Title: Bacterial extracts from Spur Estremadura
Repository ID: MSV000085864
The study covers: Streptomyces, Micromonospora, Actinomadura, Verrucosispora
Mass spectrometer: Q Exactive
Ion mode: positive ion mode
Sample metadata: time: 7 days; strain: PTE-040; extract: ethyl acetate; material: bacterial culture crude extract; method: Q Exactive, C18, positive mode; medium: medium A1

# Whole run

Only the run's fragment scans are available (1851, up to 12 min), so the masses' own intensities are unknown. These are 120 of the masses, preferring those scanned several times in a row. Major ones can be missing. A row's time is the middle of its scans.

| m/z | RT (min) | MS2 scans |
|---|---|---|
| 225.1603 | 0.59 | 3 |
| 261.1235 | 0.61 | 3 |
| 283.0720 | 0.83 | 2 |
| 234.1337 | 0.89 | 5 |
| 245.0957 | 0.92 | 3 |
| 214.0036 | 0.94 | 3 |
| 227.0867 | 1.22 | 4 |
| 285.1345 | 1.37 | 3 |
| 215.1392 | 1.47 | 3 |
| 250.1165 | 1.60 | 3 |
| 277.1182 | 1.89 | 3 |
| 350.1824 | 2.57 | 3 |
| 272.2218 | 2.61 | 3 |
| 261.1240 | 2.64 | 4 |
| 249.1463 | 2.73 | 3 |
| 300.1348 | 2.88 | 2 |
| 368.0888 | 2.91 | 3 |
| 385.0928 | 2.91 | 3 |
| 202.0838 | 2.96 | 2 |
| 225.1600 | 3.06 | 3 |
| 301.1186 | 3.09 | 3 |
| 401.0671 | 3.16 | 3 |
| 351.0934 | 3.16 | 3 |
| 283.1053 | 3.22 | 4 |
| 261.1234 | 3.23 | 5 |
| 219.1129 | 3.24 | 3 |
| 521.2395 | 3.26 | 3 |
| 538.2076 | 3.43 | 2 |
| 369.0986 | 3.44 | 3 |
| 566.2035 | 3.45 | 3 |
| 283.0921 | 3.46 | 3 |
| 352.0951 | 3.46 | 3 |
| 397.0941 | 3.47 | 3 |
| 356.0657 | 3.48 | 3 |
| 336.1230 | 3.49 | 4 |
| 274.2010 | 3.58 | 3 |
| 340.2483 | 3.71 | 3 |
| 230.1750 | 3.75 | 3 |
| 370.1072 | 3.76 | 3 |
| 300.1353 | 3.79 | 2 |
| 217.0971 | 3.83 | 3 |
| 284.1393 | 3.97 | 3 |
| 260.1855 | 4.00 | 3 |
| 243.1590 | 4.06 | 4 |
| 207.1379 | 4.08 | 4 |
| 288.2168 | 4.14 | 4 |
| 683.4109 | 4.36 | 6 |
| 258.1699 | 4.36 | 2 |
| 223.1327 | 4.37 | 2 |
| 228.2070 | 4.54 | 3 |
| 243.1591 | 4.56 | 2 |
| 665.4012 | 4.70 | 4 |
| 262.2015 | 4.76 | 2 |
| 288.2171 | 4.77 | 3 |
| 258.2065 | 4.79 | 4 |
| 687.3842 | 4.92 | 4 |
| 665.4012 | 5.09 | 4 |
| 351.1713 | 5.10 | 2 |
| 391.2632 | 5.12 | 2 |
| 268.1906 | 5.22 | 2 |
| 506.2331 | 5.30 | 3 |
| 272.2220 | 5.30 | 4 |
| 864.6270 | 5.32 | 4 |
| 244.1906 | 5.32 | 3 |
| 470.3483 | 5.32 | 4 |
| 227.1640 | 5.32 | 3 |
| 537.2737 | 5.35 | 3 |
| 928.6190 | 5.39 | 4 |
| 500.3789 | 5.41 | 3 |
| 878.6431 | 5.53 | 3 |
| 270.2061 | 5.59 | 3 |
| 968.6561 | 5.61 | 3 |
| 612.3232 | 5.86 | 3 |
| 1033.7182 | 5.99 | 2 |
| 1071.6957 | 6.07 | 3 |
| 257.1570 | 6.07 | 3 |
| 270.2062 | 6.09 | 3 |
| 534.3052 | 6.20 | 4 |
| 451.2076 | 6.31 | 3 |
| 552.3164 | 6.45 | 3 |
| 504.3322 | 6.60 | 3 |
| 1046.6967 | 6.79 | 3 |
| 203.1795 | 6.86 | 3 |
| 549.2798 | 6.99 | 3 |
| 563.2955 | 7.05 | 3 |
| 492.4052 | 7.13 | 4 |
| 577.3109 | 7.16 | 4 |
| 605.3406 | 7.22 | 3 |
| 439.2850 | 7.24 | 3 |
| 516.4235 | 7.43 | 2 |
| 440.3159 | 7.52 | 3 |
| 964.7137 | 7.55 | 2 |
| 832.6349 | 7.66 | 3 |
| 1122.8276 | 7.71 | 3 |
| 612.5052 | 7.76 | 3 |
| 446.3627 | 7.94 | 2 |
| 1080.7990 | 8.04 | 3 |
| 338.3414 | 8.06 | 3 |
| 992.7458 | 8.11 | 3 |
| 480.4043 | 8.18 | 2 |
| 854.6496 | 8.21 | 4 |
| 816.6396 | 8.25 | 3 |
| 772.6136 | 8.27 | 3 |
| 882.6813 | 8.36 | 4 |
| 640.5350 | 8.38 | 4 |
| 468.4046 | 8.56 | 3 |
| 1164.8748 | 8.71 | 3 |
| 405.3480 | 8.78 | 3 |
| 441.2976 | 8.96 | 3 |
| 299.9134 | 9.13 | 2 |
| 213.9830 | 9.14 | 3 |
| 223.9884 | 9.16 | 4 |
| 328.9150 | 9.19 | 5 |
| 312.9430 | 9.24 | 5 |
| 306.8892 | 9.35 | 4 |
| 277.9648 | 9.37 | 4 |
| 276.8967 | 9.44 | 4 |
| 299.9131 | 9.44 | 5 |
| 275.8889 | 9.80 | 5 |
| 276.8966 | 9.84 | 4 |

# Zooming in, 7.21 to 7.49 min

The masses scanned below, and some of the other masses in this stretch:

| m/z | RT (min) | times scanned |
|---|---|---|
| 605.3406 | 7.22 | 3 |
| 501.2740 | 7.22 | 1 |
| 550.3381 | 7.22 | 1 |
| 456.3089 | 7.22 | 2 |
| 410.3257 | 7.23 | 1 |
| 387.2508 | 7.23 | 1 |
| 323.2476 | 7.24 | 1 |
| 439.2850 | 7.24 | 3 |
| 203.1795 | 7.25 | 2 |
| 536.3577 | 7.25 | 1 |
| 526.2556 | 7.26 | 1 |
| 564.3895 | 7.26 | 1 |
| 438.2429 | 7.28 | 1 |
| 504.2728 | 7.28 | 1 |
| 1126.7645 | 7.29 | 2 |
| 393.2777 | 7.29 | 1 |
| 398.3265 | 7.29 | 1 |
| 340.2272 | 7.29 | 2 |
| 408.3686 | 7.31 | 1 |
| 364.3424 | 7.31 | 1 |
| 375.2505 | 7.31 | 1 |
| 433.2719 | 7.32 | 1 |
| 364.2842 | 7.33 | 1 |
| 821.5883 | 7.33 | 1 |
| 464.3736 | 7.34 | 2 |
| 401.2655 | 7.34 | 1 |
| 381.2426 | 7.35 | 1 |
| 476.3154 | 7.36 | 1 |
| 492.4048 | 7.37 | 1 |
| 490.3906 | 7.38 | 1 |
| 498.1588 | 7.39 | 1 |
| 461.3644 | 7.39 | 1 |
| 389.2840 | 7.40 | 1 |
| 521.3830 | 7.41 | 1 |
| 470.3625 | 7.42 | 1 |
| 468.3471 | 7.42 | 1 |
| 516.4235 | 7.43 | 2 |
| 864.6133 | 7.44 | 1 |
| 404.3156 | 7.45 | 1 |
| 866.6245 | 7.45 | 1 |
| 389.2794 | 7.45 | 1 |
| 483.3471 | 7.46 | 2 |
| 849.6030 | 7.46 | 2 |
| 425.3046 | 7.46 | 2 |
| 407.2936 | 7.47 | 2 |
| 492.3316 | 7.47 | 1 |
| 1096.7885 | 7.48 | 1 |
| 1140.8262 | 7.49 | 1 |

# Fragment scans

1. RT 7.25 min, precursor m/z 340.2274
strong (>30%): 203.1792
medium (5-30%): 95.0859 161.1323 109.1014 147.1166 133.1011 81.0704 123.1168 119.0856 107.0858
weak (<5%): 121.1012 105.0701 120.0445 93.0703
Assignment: Ion formula C22H30NO2+; adduct and structure open.
Fragment ions:
- 81.0704 = C6H9+
- 95.0859 = C7H11+
- 107.0858 = C8H11+
- 109.1014 = C8H13+
- 119.0856 = C9H11+
- 123.1168 = C9H15+
- 133.1011 = C10H13+
- 147.1166 = C11H15+ loss of C11H15NO2
- 161.1323 = C12H17+ loss of C10H13NO2
- 203.1792 = C15H23+ loss of C7H7NO2

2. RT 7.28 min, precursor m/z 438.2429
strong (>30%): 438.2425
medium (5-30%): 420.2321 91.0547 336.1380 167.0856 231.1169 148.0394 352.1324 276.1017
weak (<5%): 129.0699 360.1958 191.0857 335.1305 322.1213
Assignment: Ion formula C30H32NO2+; adduct and structure open.
Fragment ions:
- 91.0547 = C7H7+
- 129.0699 = C10H9+
- 148.0394 = C8H6NO2+
- 167.0856 = C13H11+
- 191.0857 = C15H11+
- 231.1169 = C18H15+
- 276.1017 = C18H14NO2+ loss of C12H18
- 335.1305 = C24H17NO+•
- 336.1380 = C24H18NO+ loss of C6H14O
- 352.1324 = C24H18NO2+ loss of C6H14
- 360.1958 = C24H26NO2+ loss of C6H6
- 420.2321 = C30H30NO+ loss of H2O
- 438.2425 = C30H32NO2+ precursor

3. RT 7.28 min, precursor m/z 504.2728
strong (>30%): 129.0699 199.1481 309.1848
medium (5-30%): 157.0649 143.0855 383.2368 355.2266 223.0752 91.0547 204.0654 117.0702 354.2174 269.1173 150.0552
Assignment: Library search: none. No formula scored well. Fragments with one fitting formula: 143.0855 C11H11+, 129.0699 C10H9+, 117.0702 C9H9+, 91.0547 C7H7+.

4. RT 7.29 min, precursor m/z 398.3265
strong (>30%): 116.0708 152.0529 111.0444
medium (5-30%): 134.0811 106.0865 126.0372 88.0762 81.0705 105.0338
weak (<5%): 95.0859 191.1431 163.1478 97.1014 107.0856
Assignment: Ion formula C23H44NO4+; adduct and structure open.
Fragment ions:
- 81.0705 = C6H9+
- 88.0762 = C4H10NO+
- 95.0859 = C7H11+
- 97.1014 = C7H13+
- 105.0338 = C7H5O+
- 106.0865 = C4H12NO2+
- 107.0856 = C8H11+
- 111.0444 = C6H7O2+
- 116.0708 = C5H10NO2+
- 134.0811 = C5H12NO3+
- 163.1478 = C12H19+
- 191.1431 = C13H19O+

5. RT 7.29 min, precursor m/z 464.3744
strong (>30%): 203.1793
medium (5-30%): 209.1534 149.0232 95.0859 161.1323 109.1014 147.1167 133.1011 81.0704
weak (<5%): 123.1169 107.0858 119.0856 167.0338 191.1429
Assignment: Ion C28H50NO4+, likely [M+NH4]+ of C28H46O4; structure open. Likely class: Prenol lipids.
Fragment ions:
- 81.0704 = C6H9+
- 95.0859 = C7H11+
- 107.0858 = C8H11+
- 109.1014 = C8H13+
- 119.0856 = C9H11+
- 123.1169 = C9H15+
- 133.1011 = C10H13+
- 147.1167 = C11H15+
- 149.0232 = C8H5O3+
- 161.1323 = C12H17+
- 203.1793 = C15H23+
- 209.1534 = C13H21O2+

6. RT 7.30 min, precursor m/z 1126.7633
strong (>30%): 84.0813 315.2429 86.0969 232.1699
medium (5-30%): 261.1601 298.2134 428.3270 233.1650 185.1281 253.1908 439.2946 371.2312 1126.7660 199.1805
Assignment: Tentative composition C52H100N15O12+.
Fragment ions:
- 84.0813 = C5H10N+
- 86.0969 = C5H12N+
- 185.1281 = C9H17N2O2+
- 199.1805 = C11H23N2O+
- 232.1699 = C15H22NO+
- 233.1650 = C14H21N2O+
- 253.1908 = C14H25N2O2+
- 261.1601 = C15H21N2O2+
- 315.2429 = C20H31N2O+
- 428.3270 = C26H42N3O2+
- 439.2946 = C27H39N2O3+
- 1126.7660 = C52H100N15O12+ precursor

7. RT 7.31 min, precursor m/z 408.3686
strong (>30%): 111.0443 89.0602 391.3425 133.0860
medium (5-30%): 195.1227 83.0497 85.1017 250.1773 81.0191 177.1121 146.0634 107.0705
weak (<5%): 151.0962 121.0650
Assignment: Tentative composition C22H50NO5+.
Possible structures for C22H46O5 [M+NH4]+ (probability):
- 2-[2-[2-(2-tetradecoxyethoxy)ethoxy]ethoxy]ethanol, CCCCCCCCCCCCCCOCCOCCOCCOCCO 0.29
- something else 0.71
Fragment ions:
- 83.0497 = C5H7O+
- 85.1017 = C6H13+
- 107.0705 = C4H11O3+
- 111.0443 = C6H7O2+
- 121.0650 = C8H9O+
- 151.0962 = C6H15O4+
- 195.1227 = C8H19O5+
- 391.3425 = C22H47O5+ loss of NH3

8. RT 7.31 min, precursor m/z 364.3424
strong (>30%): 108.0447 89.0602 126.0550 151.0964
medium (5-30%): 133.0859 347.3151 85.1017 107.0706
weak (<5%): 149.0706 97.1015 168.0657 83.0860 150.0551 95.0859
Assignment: Tentative composition C20H46NO4+.
Possible structures for C20H42O4 [M+NH4]+ (probability):
- 2-[2-(2-tetradecoxyethoxy)ethoxy]ethanol, CCCCCCCCCCCCCCOCCOCCOCCO 0.38
- something else 0.62
Fragment ions:
- 85.1017 = C6H13+
- 107.0706 = C4H11O3+
- 151.0964 = C6H15O4+
- 347.3151 = C20H43O4+ loss of NH3

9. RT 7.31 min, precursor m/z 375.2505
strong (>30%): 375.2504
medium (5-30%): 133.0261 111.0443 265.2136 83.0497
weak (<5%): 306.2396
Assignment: Ion C21H36NaO4+, likely [M+Na]+ of C21H36O4; structure open.
Possible structures for C21H36O4 [M+Na]+ (probability):
- CCCCCCCCCCCCCCC(=O)OCc1ccc(CO)o1 (in silico) 0.16
- something else 0.84
Fragment ions:
- 83.0497 = C5H7O+
- 111.0443 = C6H7O2+
- 133.0261 = C6H6NaO2+
- 265.2136 = C15H30NaO2+ loss of C6H6O2
- 375.2504 = C21H36NaO4+ precursor

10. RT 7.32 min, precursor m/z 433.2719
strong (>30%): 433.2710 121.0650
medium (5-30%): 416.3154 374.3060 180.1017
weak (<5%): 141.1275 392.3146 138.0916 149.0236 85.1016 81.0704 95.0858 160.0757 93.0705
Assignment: Tentative composition C24H42KO4+. Another ion of the same compound would help confirm this.
Fragment ions:
- 81.0704 = C6H9+
- 85.1016 = C6H13+
- 121.0650 = C8H9O+
- 141.1275 = C9H17O+
- 433.2710 = C24H42KO4+ precursor

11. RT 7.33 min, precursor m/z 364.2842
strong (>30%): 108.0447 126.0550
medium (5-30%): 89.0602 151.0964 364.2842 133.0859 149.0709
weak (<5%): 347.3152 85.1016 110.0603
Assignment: Ion C22H38NO3+, likely [M+H]+ of C22H37NO3; structure open.
Fragment ions:
- 108.0447 = C6H6NO+
- 126.0550 = C6H8NO2+
- 364.2842 = C22H38NO3+ precursor

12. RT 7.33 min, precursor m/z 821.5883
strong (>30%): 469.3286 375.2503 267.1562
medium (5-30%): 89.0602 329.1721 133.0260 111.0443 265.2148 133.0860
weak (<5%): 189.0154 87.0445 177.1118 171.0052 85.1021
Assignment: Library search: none. No formula scored well. Fragments with one fitting formula: 133.0860 C6H13O3+, 111.0443 C6H7O2+, 89.0602 C4H9O2+.

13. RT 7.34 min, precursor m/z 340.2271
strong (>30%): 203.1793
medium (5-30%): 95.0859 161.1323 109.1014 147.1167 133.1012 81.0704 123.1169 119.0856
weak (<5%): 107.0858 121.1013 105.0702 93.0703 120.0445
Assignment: Ion formula C22H30NO2+; adduct and structure open.
Fragment ions:
- 81.0704 = C6H9+
- 95.0859 = C7H11+
- 107.0858 = C8H11+
- 109.1014 = C8H13+
- 119.0856 = C9H11+
- 123.1169 = C9H15+
- 133.1012 = C10H13+
- 147.1167 = C11H15+ loss of C11H15NO2
- 161.1323 = C12H17+ loss of C10H13NO2
- 203.1793 = C15H23+ loss of C7H7NO2

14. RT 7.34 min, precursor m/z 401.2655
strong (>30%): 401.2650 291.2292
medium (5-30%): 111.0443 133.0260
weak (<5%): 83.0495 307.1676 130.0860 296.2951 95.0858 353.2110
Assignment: Tentative composition C23H38NaO4+.
Fragment ions:
- 83.0495 = C5H7O+
- 111.0443 = C6H7O2+
- 133.0260 = C6H6NaO2+
- 291.2292 = C17H32NaO2+ loss of C6H6O2
- 401.2650 = C23H38NaO4+ precursor

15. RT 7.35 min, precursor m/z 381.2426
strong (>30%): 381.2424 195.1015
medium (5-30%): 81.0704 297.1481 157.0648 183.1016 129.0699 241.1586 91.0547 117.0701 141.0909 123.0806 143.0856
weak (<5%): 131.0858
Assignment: Tentative composition C25H33O3+.
Fragment ions:
- 81.0704 = C6H9+
- 91.0547 = C7H7+
- 117.0701 = C9H9+
- 123.0806 = C8H11O+
- 129.0699 = C10H9+
- 131.0858 = C10H11+
- 141.0909 = C8H13O2+
- 143.0856 = C11H11+
- 157.0648 = C11H9O+
- 183.1016 = C10H15O3+ loss of C15H18
- 195.1015 = C11H15O3+ loss of C14H18
- 241.1586 = C17H21O+ loss of C8H12O2
- 297.1481 = C19H21O3+ loss of C6H12
- 381.2424 = C25H33O3+ precursor

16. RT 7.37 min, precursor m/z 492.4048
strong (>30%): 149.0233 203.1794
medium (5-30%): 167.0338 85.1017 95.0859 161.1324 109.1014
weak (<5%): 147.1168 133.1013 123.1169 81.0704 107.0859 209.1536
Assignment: Tentative composition C30H54NO4+.
Fragment ions:
- 85.1017 = C6H13+
- 95.0859 = C7H11+
- 109.1014 = C8H13+
- 149.0233 = C8H5O3+
- 161.1324 = C12H17+
- 167.0338 = C8H7O4+
- 203.1794 = C15H23+

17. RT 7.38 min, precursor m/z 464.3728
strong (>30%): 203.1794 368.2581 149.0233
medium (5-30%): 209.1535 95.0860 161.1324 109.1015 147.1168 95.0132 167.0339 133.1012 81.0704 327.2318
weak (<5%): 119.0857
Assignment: Ion C28H50NO4+, likely [M+NH4]+ of C28H46O4; structure open. Likely class: Prenol lipids.
Fragment ions:
- 81.0704 = C6H9+
- 95.0132 = C5H3O2+
- 95.0860 = C7H11+
- 109.1015 = C8H13+
- 119.0857 = C9H11+
- 133.1012 = C10H13+
- 147.1168 = C11H15+
- 149.0233 = C8H5O3+
- 161.1324 = C12H17+
- 167.0339 = C8H7O4+
- 203.1794 = C15H23+
- 209.1535 = C13H21O2+

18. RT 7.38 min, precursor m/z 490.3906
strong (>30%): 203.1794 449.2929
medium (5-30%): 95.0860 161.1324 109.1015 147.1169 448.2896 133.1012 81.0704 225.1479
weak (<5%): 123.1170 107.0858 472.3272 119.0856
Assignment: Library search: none. No formula scored well. Fragments with one fitting formula: 161.1324 C12H17+, 147.1169 C11H15+, 133.1012 C10H13+, 109.1015 C8H13+, 95.0860 C7H11+, 81.0704 C6H9+.

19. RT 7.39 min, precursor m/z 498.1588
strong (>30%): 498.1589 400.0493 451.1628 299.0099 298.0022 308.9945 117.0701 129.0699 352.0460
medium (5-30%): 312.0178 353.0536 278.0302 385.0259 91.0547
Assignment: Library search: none. Candidate ion formulas, none certain: C26H28NO7S+ 0.30. Fragments with one fitting formula: 129.0699 C10H9+, 117.0701 C9H9+, 91.0547 C7H7+. Often a marker: 91.0547 (benzyl or tropylium); isomers are possible.

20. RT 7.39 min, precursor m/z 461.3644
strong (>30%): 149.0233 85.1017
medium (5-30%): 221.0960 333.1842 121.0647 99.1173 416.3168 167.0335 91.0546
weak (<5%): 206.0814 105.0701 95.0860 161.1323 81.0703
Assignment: Ion C29H49O4+, likely [M+H]+ of C29H48O4; structure open.
Fragment ions:
- 85.1017 = C6H13+
- 91.0546 = C7H7+
- 99.1173 = C7H15+
- 105.0701 = C8H9+
- 121.0647 = C8H9O+
- 149.0233 = C8H5O3+
- 167.0335 = C8H7O4+

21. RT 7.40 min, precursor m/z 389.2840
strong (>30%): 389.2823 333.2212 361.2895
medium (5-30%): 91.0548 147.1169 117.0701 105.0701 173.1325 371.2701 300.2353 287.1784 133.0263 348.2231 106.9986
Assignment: Tentative composition C28H37O+. Another ion of the same compound would help confirm this.
Fragment ions:
- 91.0548 = C7H7+
- 105.0701 = C8H9+
- 117.0701 = C9H9+
- 147.1169 = C11H15+
- 173.1325 = C13H17+
- 287.1784 = C22H23+ loss of C6H14O
- 333.2212 = C24H29O+ loss of C4H8
- 361.2895 = C27H37+ loss of CO
- 389.2823 = C28H37O+ precursor

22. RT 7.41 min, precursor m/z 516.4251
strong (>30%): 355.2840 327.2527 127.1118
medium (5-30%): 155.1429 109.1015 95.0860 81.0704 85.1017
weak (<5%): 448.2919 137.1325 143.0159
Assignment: Ion C29H58NO6+, likely [M+NH4]+ of C29H54O6; structure open.
Fragment ions:
- 81.0704 = C6H9+
- 85.1017 = C6H13+
- 95.0860 = C7H11+
- 109.1015 = C8H13+
- 127.1118 = C8H15O+
- 155.1429 = C10H19O+
- 327.2527 = C19H35O4+ loss of C10H23NO2
- 355.2840 = C21H39O4+ loss of C8H19NO2

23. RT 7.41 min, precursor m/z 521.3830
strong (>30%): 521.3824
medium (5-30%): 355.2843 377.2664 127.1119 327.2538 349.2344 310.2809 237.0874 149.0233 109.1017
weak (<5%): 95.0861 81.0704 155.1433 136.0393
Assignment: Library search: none. No formula scored well. Fragments with one fitting formula: 155.1433 C10H19O+, 127.1119 C8H15O+, 109.1017 C8H13+, 81.0704 C6H9+.

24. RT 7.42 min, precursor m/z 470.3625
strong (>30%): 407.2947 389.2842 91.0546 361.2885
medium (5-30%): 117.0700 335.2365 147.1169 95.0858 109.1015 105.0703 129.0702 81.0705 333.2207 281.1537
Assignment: Tentative composition C30H48NO3+.
Fragment ions:
- 81.0705 = C6H9+
- 91.0546 = C7H7+
- 95.0858 = C7H11+
- 105.0703 = C8H9+
- 109.1015 = C8H13+
- 117.0700 = C9H9+
- 129.0702 = C10H9+
- 147.1169 = C11H15+
- 361.2885 = C27H37+
- 389.2842 = C28H37O+
- 407.2947 = C28H39O2+

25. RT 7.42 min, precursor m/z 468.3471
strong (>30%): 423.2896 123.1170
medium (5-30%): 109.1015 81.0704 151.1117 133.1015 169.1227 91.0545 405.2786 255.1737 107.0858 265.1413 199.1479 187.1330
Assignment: Ion formula C30H46NO3+; adduct and structure open.
Fragment ions:
- 81.0704 = C6H9+
- 91.0545 = C7H7+
- 107.0858 = C8H11+
- 109.1015 = C8H13+
- 123.1170 = C9H15+
- 133.1015 = C10H13+
- 151.1117 = C10H15O+
- 169.1227 = C10H17O2+
- 187.1330 = C10H19O3+
- 199.1479 = C15H19+
- 255.1737 = C18H23O+
- 405.2786 = C28H37O2+
- 423.2896 = C28H39O3+ loss of C2H7N

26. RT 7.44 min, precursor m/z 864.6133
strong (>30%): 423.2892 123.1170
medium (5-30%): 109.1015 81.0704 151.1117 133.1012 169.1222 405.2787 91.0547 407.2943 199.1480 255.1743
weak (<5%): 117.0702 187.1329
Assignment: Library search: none. No formula scored well. Fragments with one fitting formula: 169.1222 C10H17O2+, 151.1117 C10H15O+, 133.1012 C10H13+, 123.1170 C9H15+, 109.1015 C8H13+, 91.0547 C7H7+, 81.0704 C6H9+.

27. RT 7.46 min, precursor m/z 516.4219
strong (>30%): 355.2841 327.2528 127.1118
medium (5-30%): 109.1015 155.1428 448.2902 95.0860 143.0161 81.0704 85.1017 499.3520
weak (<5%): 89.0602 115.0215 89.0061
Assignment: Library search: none. No formula scored well. Fragments with one fitting formula: 155.1428 C10H19O+, 127.1118 C8H15O+, 109.1015 C8H13+, 95.0860 C7H11+, 85.1017 C6H13+, 81.0704 C6H9+.

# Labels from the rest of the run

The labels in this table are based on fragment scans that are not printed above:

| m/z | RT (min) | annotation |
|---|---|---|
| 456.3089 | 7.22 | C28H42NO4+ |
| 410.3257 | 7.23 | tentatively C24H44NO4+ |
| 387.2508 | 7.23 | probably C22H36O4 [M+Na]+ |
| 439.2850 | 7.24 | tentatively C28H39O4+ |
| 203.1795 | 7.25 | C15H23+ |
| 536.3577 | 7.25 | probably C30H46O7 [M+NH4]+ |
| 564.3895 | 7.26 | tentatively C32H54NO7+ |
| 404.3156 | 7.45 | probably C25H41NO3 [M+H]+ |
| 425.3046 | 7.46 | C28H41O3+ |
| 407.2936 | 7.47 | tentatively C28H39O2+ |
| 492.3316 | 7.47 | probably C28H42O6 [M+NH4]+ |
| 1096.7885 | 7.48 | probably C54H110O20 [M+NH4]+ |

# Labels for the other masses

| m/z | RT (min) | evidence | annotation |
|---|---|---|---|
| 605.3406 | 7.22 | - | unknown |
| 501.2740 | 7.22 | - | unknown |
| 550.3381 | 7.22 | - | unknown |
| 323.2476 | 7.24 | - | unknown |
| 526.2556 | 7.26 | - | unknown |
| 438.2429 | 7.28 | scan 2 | C30H32NO2+ |
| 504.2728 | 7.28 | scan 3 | unknown |
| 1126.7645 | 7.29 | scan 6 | tentatively C52H100N15O12+ |
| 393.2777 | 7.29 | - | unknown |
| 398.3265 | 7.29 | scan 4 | C23H44NO4+ |
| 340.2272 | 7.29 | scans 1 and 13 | C22H30NO2+ |
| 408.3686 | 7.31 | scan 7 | tentatively C22H50NO5+ |
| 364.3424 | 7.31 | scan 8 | tentatively C20H46NO4+ |
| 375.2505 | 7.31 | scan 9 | probably C21H36O4 [M+Na]+ |
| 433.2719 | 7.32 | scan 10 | tentatively C24H42KO4+ |
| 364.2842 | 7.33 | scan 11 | probably C22H37NO3 [M+H]+ |
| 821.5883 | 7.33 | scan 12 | unknown |
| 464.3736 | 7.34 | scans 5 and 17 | probably C28H46O4 [M+NH4]+ |
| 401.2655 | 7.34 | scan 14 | tentatively C23H38NaO4+ |
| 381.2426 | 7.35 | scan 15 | tentatively C25H33O3+ |
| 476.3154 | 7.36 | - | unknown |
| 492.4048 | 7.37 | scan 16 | tentatively C30H54NO4+ |
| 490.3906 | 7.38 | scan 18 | unknown |
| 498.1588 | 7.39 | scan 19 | unknown |
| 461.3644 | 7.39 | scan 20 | probably C29H48O4 [M+H]+ |
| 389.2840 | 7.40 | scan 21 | tentatively C28H37O+ |
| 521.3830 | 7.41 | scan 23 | unknown |
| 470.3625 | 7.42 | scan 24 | tentatively C30H48NO3+ |
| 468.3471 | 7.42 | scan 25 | C30H46NO3+ |
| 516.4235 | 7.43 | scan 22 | probably C29H54O6 [M+NH4]+ |
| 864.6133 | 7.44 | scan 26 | unknown |
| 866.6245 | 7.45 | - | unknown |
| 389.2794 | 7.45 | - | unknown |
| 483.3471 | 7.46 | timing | probably [M+Na]+ of the molecule that gives 461.3644 (C29H48O4) |
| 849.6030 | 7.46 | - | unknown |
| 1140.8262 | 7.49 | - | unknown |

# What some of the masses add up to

- At 7.39 min, 2 masses probably come from one molecule, C29H48O4: 461.3644 [M+H]+ and 483.3471 [M+Na]+.